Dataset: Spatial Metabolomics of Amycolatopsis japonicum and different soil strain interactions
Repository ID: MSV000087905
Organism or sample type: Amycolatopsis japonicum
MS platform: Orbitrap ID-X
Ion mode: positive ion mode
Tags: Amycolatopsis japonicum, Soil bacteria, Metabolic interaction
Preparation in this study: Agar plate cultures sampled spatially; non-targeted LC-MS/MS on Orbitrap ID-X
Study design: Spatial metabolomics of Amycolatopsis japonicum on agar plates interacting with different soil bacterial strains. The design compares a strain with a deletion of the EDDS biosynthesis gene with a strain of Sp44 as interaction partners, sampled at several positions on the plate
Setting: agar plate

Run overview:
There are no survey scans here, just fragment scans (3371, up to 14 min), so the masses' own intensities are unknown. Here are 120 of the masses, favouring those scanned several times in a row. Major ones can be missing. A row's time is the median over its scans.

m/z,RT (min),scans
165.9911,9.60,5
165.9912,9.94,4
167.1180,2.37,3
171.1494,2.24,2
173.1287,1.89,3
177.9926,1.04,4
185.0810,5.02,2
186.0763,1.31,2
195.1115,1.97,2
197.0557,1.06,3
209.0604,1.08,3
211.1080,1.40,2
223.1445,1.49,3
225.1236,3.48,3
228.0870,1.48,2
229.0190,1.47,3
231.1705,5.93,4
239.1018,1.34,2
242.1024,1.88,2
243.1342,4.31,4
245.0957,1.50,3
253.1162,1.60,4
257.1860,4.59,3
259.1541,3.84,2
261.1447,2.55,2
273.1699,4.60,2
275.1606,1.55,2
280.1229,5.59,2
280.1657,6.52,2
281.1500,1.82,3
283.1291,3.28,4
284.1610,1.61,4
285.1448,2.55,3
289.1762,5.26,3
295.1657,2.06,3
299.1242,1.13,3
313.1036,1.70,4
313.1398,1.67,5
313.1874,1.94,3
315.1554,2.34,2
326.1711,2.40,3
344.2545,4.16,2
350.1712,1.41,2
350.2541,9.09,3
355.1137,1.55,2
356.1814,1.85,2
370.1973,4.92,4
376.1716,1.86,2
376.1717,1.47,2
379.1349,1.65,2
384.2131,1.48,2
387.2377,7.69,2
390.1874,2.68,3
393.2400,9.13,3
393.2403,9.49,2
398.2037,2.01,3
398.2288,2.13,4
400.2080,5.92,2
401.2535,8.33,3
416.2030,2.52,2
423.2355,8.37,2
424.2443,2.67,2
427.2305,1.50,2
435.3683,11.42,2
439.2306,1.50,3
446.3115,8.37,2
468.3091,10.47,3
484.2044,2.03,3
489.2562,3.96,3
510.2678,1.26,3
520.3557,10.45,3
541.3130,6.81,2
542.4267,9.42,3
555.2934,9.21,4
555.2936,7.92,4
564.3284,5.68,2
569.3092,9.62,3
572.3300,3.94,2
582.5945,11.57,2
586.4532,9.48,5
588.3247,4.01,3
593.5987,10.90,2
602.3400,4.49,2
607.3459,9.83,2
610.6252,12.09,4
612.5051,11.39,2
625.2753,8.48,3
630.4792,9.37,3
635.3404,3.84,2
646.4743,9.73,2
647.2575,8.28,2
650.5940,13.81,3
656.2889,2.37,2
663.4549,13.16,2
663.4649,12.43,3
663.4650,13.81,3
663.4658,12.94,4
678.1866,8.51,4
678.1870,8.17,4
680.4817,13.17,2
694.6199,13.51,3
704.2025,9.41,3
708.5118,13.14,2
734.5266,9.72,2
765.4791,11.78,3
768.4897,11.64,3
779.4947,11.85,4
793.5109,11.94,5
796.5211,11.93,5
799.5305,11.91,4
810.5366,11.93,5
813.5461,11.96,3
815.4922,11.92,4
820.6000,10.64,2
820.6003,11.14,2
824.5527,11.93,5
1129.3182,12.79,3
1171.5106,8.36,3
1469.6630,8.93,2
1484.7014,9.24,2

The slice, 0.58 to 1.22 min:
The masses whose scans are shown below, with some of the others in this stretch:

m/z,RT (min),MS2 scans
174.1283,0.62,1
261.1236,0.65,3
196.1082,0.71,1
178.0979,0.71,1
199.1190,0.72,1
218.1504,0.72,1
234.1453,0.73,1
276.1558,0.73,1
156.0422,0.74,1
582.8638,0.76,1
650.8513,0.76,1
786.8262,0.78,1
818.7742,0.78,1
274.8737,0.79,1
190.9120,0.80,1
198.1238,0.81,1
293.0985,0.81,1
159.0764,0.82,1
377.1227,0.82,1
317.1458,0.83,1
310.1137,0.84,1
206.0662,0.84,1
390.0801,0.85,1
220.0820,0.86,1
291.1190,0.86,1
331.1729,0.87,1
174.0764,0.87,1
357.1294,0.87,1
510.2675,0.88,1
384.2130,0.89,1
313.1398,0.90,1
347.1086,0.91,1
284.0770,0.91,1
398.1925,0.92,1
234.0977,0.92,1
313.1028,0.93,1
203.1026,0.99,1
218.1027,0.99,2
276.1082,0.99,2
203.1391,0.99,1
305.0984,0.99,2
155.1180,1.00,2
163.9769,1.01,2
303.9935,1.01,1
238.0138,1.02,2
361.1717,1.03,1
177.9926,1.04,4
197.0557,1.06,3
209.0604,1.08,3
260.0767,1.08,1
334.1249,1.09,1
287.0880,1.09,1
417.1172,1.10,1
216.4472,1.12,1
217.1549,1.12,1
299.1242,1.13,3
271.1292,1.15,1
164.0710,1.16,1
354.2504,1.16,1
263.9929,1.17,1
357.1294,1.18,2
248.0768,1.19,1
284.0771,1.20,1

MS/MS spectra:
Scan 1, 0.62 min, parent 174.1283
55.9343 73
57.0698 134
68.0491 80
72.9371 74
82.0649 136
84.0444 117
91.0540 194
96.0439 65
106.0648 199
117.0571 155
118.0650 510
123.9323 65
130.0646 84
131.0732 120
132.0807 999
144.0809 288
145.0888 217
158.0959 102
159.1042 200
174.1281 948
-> Level 2: 2,2,4-Trimethyl-1,2-dihydroquinoline | C12H15N | [M+H]+ | c12ccccc1NC(C)(C)C=C2C. (Organoheterocyclic compounds > Quinolines and derivatives).
Assigned peaks: 57.0698: C4H9+; 91.0540: C7H7+; 106.0648: C7H8N+; 117.0571: C8H7N+•; 118.0650: C8H8N+; 130.0646: C9H8N+; 131.0732: C9H9N+•; 132.0807: C9H10N+; 144.0809: C10H10N+; 145.0888: C10H11N+•; 158.0959: C11H12N+; 159.1042: C11H13N+•; 174.1281: precursor

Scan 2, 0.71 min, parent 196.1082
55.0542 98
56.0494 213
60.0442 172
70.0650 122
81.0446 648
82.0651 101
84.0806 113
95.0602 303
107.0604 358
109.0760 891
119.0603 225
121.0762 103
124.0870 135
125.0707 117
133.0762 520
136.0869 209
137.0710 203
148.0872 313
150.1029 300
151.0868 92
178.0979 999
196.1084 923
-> Composition C9H14N3O2+; not identified further.
Assigned peaks: 55.0542: C4H7+; 56.0494: C3H6N+; 60.0442: C2H6NO+; 70.0650: C4H8N+; 81.0446: C4H5N2+; 82.0651: C5H8N+; 84.0806: C5H10N+; 95.0602: C5H7N2+; 107.0604: C6H7N2+; 109.0760: C6H9N2+; 119.0603: C7H7N2+; 121.0762: C7H9N2+; 124.0870: C6H10N3+; 125.0707: C6H9N2O+; 133.0762: C8H9N2+; 136.0869: C7H10N3+; 137.0710: C7H9N2O+; 148.0872: C8H10N3+; 150.1029: C8H12N3+; 151.0868: C8H11N2O+; 178.0979: C9H12N3O+; 196.1084: precursor

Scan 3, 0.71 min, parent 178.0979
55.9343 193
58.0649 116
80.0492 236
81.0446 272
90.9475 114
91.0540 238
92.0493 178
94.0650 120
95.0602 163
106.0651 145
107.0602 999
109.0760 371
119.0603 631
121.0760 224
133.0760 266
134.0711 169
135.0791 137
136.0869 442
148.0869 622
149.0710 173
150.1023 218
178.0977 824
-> Ion formula probably C9H12N3O+.
Assigned peaks: 58.0649: C3H8N+; 80.0492: C5H6N+; 81.0446: C4H5N2+; 91.0540: C7H7+; 92.0493: C6H6N+; 94.0650: C6H8N+; 95.0602: C5H7N2+; 106.0651: C7H8N+; 107.0602: C6H7N2+; 109.0760: C6H9N2+; 119.0603: C7H7N2+; 121.0760: C7H9N2+; 133.0760: C8H9N2+; 134.0711: C7H8N3+; 135.0791: C7H9N3+•; 136.0869: C7H10N3+; 148.0869: C8H10N3+; 149.0710: C8H9N2O+; 150.1023: C8H12N3+; 178.0977: precursor

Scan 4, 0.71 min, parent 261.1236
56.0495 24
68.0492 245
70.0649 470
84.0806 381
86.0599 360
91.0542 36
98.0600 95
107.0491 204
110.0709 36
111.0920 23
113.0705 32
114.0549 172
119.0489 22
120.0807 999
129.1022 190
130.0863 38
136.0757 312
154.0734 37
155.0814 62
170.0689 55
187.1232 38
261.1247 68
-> Composition C14H17N2O3+; not identified further. Likely class: Carboxylic acids and derivatives.
Assigned peaks: 68.0492: C4H6N+; 70.0649: C4H8N+; 84.0806: C5H10N+; 86.0599: C4H8NO+; 98.0600: C5H8NO+; 107.0491: C7H7O+; 114.0549: C5H8NO2+; 120.0807: C8H10N+; 129.1022: C6H13N2O+; 136.0757: C8H10NO+; 155.0814: C7H11N2O2+; 261.1247: precursor

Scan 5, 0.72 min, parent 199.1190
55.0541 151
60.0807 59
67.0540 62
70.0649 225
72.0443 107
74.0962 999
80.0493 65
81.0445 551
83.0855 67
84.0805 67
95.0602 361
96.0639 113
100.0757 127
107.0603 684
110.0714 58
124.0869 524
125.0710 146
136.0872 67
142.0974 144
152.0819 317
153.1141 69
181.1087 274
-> Likely formula C8H14N4O2 ([M+H]+, ion C8H15N4O2+).
Candidates for C8H14N4O2 [M+H]+, with the chance of each: NCC(=O)NC(CO)Cc1cnc[nH]1, p=0.35; something else, p=0.65
Assigned peaks: 55.0541: C4H7+; 60.0807: C3H10N+; 67.0540: C5H7+; 70.0649: C4H8N+; 72.0443: C3H6NO+; 74.0962: C4H12N+; 80.0493: C5H6N+; 81.0445: C4H5N2+; 83.0855: C6H11+; 84.0805: C5H10N+; 95.0602: C5H7N2+; 100.0757: C5H10NO+; 107.0603: C6H7N2+; 110.0714: C5H8N3+; 124.0869: C6H10N3+; 125.0710: C6H9N2O+; 136.0872: C7H10N3+; 142.0974: C6H12N3O+; 152.0819: C7H10N3O+; 153.1141: C7H13N4+; 181.1087: C8H13N4O+

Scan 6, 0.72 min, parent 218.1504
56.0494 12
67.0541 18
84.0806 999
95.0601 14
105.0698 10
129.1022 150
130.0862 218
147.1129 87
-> Composition C9H20N3O3+; not identified further. Likely class: Carboxylic acids and derivatives.
Assigned peaks: 84.0806: C5H10N+; 129.1022: C6H13N2O+; 130.0862: C6H12NO2+; 147.1129: C6H15N2O2+

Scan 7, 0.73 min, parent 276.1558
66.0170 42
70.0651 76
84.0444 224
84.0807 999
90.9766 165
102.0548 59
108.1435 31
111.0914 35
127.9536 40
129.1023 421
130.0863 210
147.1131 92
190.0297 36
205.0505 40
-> Likely formula C11H21N3O5 ([M+H]+, ion C11H22N3O5+). Likely class: Carboxylic acids and derivatives.
Candidates for C11H21N3O5 [M+H]+, with the chance of each: lysylglutamic acid, NCCCCC(N)C(=O)NC(CCC(=O)O)C(=O)O, p=0.53; gamma-Glutamyllysine, NCCCCC(NC(=O)CCC(N)C(=O)O)C(=O)O, p=0.03; something else, p=0.44
Assigned peaks: 70.0651: C4H8N+; 84.0444: C4H6NO+; 84.0807: C5H10N+; 102.0548: C4H8NO2+; 129.1023: C6H13N2O+; 130.0863: C6H12NO2+; 147.1131: C6H15N2O2+

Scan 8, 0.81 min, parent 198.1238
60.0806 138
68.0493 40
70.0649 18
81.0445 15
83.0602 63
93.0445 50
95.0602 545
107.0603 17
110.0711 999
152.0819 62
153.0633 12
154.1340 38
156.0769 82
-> Composition C9H16N3O2+; not identified further. Likely class: Carboxylic acids and derivatives.
Assigned peaks: 60.0806: C3H10N+; 68.0493: C4H6N+; 83.0602: C4H7N2+; 93.0445: C5H5N2+; 95.0602: C5H7N2+; 110.0711: C5H8N3+; 152.0819: C7H10N3O+; 156.0769: C6H10N3O2+

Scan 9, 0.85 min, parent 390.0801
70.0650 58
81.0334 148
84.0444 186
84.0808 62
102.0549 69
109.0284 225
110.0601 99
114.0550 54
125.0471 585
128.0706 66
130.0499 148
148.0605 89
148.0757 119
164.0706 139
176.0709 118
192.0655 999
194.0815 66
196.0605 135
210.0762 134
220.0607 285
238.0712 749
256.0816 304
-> Likely formula C11H20NO12P ([M+H]+, ion C11H21NO12P+).
Candidates for C11H20NO12P [M+H]+, with the chance of each: O=C(O)CCC(NCC(=O)C(O)C(O)C(O)COP(=O)(O)O)C(=O)O (in silico), p=0.12; something else, p=0.88
Assigned peaks: 70.0650: C4H8N+; 81.0334: C5H5O+; 84.0444: C4H6NO+; 84.0808: C5H10N+; 102.0549: C4H8NO2+; 109.0284: C6H5O2+; 110.0601: C6H8NO+; 114.0550: C5H8NO2+; 125.0471: C6H7NO2+•; 128.0706: C6H10NO2+; 130.0499: C5H8NO3+; 148.0605: C5H10NO4+; 148.0757: C9H10NO+; 164.0706: C9H10NO2+; 176.0709: C10H10NO2+; 192.0655: C10H10NO3+; 194.0815: C10H12NO3+; 196.0605: C9H10NO4+; 210.0762: C10H12NO4+

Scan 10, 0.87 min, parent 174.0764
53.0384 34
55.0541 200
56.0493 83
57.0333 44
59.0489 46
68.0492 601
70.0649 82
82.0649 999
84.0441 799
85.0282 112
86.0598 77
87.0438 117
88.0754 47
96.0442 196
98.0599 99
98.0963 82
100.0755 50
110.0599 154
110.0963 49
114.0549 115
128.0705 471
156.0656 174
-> Composition C7H12NO4+; not identified further. Likely class: Carboxylic acids and derivatives. Possibly formed in the source.
Assigned peaks: 55.0541: C4H7+; 56.0493: C3H6N+; 57.0333: C3H5O+; 59.0489: C3H7O+; 68.0492: C4H6N+; 70.0649: C4H8N+; 82.0649: C5H8N+; 84.0441: C4H6NO+; 85.0282: C4H5O2+; 86.0598: C4H8NO+; 87.0438: C4H7O2+; 88.0754: C4H10NO+; 96.0442: C5H6NO+; 98.0599: C5H8NO+; 100.0755: C5H10NO+; 110.0599: C6H8NO+; 114.0549: C5H8NO2+; 128.0705: C6H10NO2+; 156.0656: C7H10NO3+

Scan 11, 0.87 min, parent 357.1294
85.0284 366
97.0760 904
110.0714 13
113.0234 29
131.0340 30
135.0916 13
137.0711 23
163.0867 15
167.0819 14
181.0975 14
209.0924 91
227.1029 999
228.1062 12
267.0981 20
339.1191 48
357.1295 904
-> Ion formula probably C15H21N2O8+. Another ion of the same compound would help confirm this.
Assigned peaks: 85.0284: C4H5O2+; 97.0760: C5H9N2+; 209.0924: C10H13N2O3+; 227.1029: C10H15N2O4+; 339.1191: C15H19N2O7+; 357.1295: precursor

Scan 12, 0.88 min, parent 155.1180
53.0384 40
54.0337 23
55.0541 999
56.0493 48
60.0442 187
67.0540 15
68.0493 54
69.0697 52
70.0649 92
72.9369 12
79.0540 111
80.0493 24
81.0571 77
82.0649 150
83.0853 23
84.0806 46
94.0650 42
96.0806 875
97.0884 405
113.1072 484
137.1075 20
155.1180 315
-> Composition C8H15N2O+; not identified further.
Assigned peaks: 55.0541: C4H7+; 56.0493: C3H6N+; 60.0442: C2H6NO+; 68.0493: C4H6N+; 69.0697: C5H9+; 70.0649: C4H8N+; 79.0540: C6H7+; 82.0649: C5H8N+; 84.0806: C5H10N+; 94.0650: C6H8N+; 96.0806: C6H10N+; 113.1072: C6H13N2+; 155.1180: precursor

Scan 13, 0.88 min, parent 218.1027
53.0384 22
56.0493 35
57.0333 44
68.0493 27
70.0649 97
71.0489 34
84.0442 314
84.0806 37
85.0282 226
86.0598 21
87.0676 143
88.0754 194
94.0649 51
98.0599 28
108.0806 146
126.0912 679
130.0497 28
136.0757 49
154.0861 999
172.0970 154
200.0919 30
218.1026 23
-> Likely formula C9H15NO5 ([M+H]+, ion C9H16NO5+). Likely class: Carboxylic acids and derivatives.
Candidates for C9H15NO5 [M+H]+, with the chance of each: CC(=O)C(C)NC(CCC(=O)O)C(=O)O (in silico), p=0.18; something else, p=0.82
Assigned peaks: 57.0333: C3H5O+; 70.0649: C4H8N+; 84.0442: C4H6NO+; 85.0282: C4H5O2+; 88.0754: C4H10NO+; 94.0649: C6H8N+; 108.0806: C7H10N+; 126.0912: C7H12NO+; 136.0757: C8H10NO+; 154.0861: C8H12NO2+; 172.0970: C8H14NO3+; 218.1026: precursor

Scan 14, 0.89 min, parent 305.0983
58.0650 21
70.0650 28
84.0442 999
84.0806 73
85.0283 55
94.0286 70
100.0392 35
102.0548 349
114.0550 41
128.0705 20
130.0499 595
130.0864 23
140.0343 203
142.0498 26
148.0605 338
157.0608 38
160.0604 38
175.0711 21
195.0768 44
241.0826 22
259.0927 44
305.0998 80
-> Likely formula C11H16N2O8 ([M+H]+, ion C11H17N2O8+). Likely class: Carboxylic acids and derivatives.
Candidates for C11H16N2O8 [M+H]+, with the chance of each: NC(CCC(=O)O)C(=O)C(=O)NC(CCC(=O)O)C(=O)O, p=0.05; O=C(O)CCC(N=CNC(CCC(=O)O)C(=O)O)C(=O)O (in silico), p=0.05; something else, p=0.90
Assigned peaks: 84.0442: C4H6NO+; 84.0806: C5H10N+; 85.0283: C4H5O2+; 94.0286: C5H4NO+; 102.0548: C4H8NO2+; 114.0550: C5H8NO2+; 130.0499: C5H8NO3+; 140.0343: C6H6NO3+; 148.0605: C5H10NO4+; 195.0768: C9H11N2O3+; 259.0927: C10H15N2O6+; 305.0998: precursor

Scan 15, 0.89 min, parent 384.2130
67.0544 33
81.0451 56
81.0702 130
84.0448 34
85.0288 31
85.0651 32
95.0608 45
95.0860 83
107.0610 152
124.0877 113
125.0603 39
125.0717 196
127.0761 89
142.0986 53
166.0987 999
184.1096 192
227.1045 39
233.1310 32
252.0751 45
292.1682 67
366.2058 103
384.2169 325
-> Likely formula C18H29N3O6 ([M+H]+, ion C18H30N3O6+).
Assigned peaks: 81.0451: C4H5N2+; 81.0702: C6H9+; 95.0608: C5H7N2+; 95.0860: C7H11+; 107.0610: C6H7N2+; 124.0877: C6H10N3+; 125.0717: C6H9N2O+; 127.0761: C7H11O2+; 166.0987: C10H14O2+•; 384.2169: precursor

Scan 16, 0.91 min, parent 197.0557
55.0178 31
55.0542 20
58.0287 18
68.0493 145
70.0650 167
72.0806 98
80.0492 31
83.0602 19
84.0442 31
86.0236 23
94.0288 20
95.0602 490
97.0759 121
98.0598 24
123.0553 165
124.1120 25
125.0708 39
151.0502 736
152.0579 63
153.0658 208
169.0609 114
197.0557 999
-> Likely formula C8H8N2O4 ([M+H]+, ion C8H9N2O4+).
Assigned peaks: 55.0178: C3H3O+; 68.0493: C4H6N+; 80.0492: C5H6N+; 84.0442: C4H6NO+; 95.0602: C5H7N2+; 97.0759: C5H9N2+; 123.0553: C6H7N2O+; 125.0708: C6H9N2O+; 151.0502: C7H7N2O2+; 153.0658: C7H9N2O2+; 169.0609: C7H9N2O3+; 197.0557: precursor

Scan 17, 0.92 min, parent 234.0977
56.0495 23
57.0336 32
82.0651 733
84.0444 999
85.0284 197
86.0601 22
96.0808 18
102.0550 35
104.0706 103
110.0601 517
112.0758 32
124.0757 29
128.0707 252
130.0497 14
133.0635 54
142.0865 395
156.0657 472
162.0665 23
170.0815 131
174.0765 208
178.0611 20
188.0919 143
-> Likely formula C9H15NO6 ([M+H]+, ion C9H16NO6+). Likely class: Carboxylic acids and derivatives.
Candidates for C9H15NO6 [M+H]+, with the chance of each: COC(=O)C(C)NC(CCC(=O)O)C(=O)O (in silico), p=0.15; something else, p=0.85
Assigned peaks: 82.0651: C5H8N+; 84.0444: C4H6NO+; 85.0284: C4H5O2+; 104.0706: C4H10NO2+; 110.0601: C6H8NO+; 128.0707: C6H10NO2+; 142.0865: C7H12NO2+; 156.0657: C7H10NO3+; 170.0815: C8H12NO3+; 174.0765: C7H12NO4+; 188.0919: C8H14NO4+

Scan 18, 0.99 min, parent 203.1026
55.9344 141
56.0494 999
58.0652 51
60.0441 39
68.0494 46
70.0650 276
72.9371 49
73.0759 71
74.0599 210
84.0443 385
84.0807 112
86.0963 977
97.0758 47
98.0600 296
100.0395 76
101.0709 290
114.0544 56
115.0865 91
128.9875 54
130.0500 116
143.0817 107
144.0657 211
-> Composition C8H15N2O4+; not identified further. Likely class: Carboxylic acids and derivatives.
Assigned peaks: 56.0494: C3H6N+; 58.0652: C3H8N+; 68.0494: C4H6N+; 70.0650: C4H8N+; 73.0759: C3H9N2+; 74.0599: C3H8NO+; 84.0443: C4H6NO+; 84.0807: C5H10N+; 86.0963: C5H12N+; 97.0758: C5H9N2+; 98.0600: C5H8NO+; 100.0395: C4H6NO2+; 101.0709: C4H9N2O+; 114.0544: C5H8NO2+; 115.0865: C5H11N2O+; 130.0500: C5H8NO3+; 143.0817: C6H11N2O2+; 144.0657: C6H10NO3+

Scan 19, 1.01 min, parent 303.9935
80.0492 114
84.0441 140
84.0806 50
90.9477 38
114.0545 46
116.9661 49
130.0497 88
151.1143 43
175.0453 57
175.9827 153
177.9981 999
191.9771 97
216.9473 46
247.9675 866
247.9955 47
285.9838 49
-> Precursor ion composition C9H6NO11+; no structure assigned.
Assigned peaks: 175.9827: C4H2NO7+; 191.9771: C4H2NO8+

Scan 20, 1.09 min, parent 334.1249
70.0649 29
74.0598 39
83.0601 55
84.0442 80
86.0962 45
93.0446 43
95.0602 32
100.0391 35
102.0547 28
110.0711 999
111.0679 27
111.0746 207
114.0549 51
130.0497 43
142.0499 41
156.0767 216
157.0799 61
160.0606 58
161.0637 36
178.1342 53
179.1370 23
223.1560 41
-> Likely formula C12H19N3O8 ([M+H]+, ion C12H20N3O8+). Likely class: Carboxylic acids and derivatives.
Assigned peaks: 83.0601: C4H7N2+; 84.0442: C4H6NO+; 86.0962: C5H12N+; 93.0446: C5H5N2+; 110.0711: C5H8N3+; 114.0549: C5H8NO2+; 130.0497: C5H8NO3+; 142.0499: C6H8NO3+; 156.0767: C6H10N3O2+; 160.0606: C6H10NO4+; 178.1342: C10H16N3+

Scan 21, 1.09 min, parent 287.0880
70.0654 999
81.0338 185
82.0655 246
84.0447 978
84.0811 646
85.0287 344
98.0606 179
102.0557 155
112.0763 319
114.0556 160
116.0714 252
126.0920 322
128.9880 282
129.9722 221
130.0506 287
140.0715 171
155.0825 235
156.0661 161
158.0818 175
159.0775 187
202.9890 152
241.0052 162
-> Composition C11H15N2O7+; not identified further. Another ion of the same compound would help confirm this.
Assigned peaks: 70.0654: C4H8N+; 81.0338: C5H5O+; 82.0655: C5H8N+; 84.0447: C4H6NO+; 84.0811: C5H10N+; 85.0287: C4H5O2+; 98.0606: C5H8NO+; 102.0557: C4H8NO2+; 112.0763: C6H10NO+; 114.0556: C5H8NO2+; 116.0714: C5H10NO2+; 126.0920: C7H12NO+; 130.0506: C5H8NO3+; 140.0715: C7H10NO2+; 156.0661: C7H10NO3+; 158.0818: C7H12NO3+

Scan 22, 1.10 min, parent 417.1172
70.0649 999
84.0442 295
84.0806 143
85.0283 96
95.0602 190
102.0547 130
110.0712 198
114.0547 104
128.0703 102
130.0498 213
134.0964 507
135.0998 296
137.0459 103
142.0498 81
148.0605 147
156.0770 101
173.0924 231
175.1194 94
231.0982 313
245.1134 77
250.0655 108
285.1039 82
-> By mass alone: 173.0924 C7H13N2O3+, 156.0770 C6H10N3O2+, 148.0605 C5H10NO4+, 142.0498 C6H8NO3+, 137.0459 C5H5N4O+, 134.0964 C9H12N+, 130.0498 C5H8NO3+, 128.0703 C6H10NO2+, 114.0547 C5H8NO2+, 110.0712 C5H8N3+, 102.0547 C4H8NO2+, 95.0602 C5H7N2+, 85.0283 C4H5O2+, 84.0806 C5H10N+, 84.0442 C4H6NO+, 70.0649 C4H8N+. Often a marker: 110.0712 (histidine immonium), 84.0442 (glutamate or glutamine fragment), 70.0649 (proline immonium); isomers are possible. Formula candidates: C15H22N4O8P+, score 0.13.

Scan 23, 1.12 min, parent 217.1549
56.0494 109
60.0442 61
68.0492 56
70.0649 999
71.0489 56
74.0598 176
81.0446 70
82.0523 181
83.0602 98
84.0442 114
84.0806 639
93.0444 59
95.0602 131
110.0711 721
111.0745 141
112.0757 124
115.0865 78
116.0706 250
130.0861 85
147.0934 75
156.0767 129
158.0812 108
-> Ion formula probably C10H21N2O3+.
Assigned peaks: 56.0494: C3H6N+; 60.0442: C2H6NO+; 68.0492: C4H6N+; 70.0649: C4H8N+; 71.0489: C4H7O+; 74.0598: C3H8NO+; 81.0446: C4H5N2+; 83.0602: C4H7N2+; 84.0442: C4H6NO+; 84.0806: C5H10N+; 93.0444: C5H5N2+; 95.0602: C5H7N2+; 115.0865: C5H11N2O+; 116.0706: C5H10NO2+; 130.0861: C6H12NO2+; 158.0812: C7H12NO3+

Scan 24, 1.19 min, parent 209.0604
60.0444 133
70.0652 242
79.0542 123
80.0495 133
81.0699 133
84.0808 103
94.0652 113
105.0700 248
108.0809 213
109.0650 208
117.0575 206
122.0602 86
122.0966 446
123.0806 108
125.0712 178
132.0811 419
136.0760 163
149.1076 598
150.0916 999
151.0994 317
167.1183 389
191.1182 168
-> By mass alone: 136.0760 C8H10NO+, 132.0811 C9H10N+, 94.0652 C6H8N+, 84.0808 C5H10N+, 80.0495 C5H6N+, 70.0652 C4H8N+, 60.0444 C2H6NO+. Often a marker: 136.0760 (tyrosine immonium), 70.0652 (proline immonium); isomers are possible.

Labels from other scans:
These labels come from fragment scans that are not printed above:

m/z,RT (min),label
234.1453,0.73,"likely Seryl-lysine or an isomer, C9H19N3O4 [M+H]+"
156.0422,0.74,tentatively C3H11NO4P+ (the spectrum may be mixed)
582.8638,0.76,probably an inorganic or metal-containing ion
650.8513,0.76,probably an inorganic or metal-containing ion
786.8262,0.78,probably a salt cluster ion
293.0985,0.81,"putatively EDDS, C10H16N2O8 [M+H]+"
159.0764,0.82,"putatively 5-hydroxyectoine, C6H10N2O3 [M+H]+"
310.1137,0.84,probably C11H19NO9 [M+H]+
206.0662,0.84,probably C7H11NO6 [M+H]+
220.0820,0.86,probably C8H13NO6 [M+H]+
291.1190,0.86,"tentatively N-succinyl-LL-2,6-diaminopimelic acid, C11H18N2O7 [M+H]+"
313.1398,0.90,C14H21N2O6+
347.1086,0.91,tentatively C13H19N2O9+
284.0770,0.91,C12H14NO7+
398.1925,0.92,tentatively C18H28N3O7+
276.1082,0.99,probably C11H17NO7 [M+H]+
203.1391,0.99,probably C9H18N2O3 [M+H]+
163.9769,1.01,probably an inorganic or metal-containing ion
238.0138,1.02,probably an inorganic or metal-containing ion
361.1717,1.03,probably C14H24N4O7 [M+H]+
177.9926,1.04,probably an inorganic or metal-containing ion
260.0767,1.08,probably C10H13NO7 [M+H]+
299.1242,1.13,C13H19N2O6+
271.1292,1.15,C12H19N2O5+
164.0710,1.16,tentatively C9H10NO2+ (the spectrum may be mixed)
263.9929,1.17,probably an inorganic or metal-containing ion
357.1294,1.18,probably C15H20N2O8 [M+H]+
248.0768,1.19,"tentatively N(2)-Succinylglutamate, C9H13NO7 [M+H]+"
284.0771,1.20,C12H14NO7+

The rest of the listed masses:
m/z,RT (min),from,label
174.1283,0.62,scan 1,"putatively 2,2,4-Trimethyl-1,2-dihydroquinoline, C12H15N [M+H]+, usually a lab contaminant"
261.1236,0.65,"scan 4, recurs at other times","C14H17N2O3+ (perhaps background, or a peak's tail)"
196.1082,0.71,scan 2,C9H14N3O2+
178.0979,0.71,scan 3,tentatively C9H12N3O+
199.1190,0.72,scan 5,probably C8H14N4O2 [M+H]+
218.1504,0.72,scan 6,C9H20N3O3+
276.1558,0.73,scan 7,probably C11H21N3O5 [M+H]+
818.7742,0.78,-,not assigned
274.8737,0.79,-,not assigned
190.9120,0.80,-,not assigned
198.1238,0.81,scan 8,C9H16N3O2+
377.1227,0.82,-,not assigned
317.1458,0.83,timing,probably [2M+H]+ of the molecule that gives 159.0764 (putatively 5-hydroxyectoine)
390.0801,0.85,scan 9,probably C11H20NO12P [M+H]+
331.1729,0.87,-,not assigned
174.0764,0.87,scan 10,C7H12NO4+
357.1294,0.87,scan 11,tentatively C15H21N2O8+
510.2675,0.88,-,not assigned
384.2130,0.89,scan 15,probably C18H29N3O6 [M+H]+
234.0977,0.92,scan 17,probably C9H15NO6 [M+H]+
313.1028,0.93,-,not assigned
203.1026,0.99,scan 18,C8H15N2O4+
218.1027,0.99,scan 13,probably C9H15NO5 [M+H]+
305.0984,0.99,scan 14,probably C11H16N2O8 [M+H]+
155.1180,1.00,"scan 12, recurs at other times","C8H15N2O+ (perhaps background, or a peak's tail)"
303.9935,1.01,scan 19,C9H6NO11+
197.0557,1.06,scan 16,probably C8H8N2O4 [M+H]+
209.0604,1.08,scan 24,not assigned
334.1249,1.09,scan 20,probably C12H19N3O8 [M+H]+
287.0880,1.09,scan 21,probably C11H15N2O7+
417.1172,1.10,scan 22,not assigned
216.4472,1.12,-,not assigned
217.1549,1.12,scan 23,tentatively C10H21N2O3+
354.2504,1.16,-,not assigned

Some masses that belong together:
- At 0.82 min, 2 masses probably come from one molecule, putatively 5-hydroxyectoine (C6H10N2O3): 159.0764 [M+H]+ and 317.1458 [2M+H]+.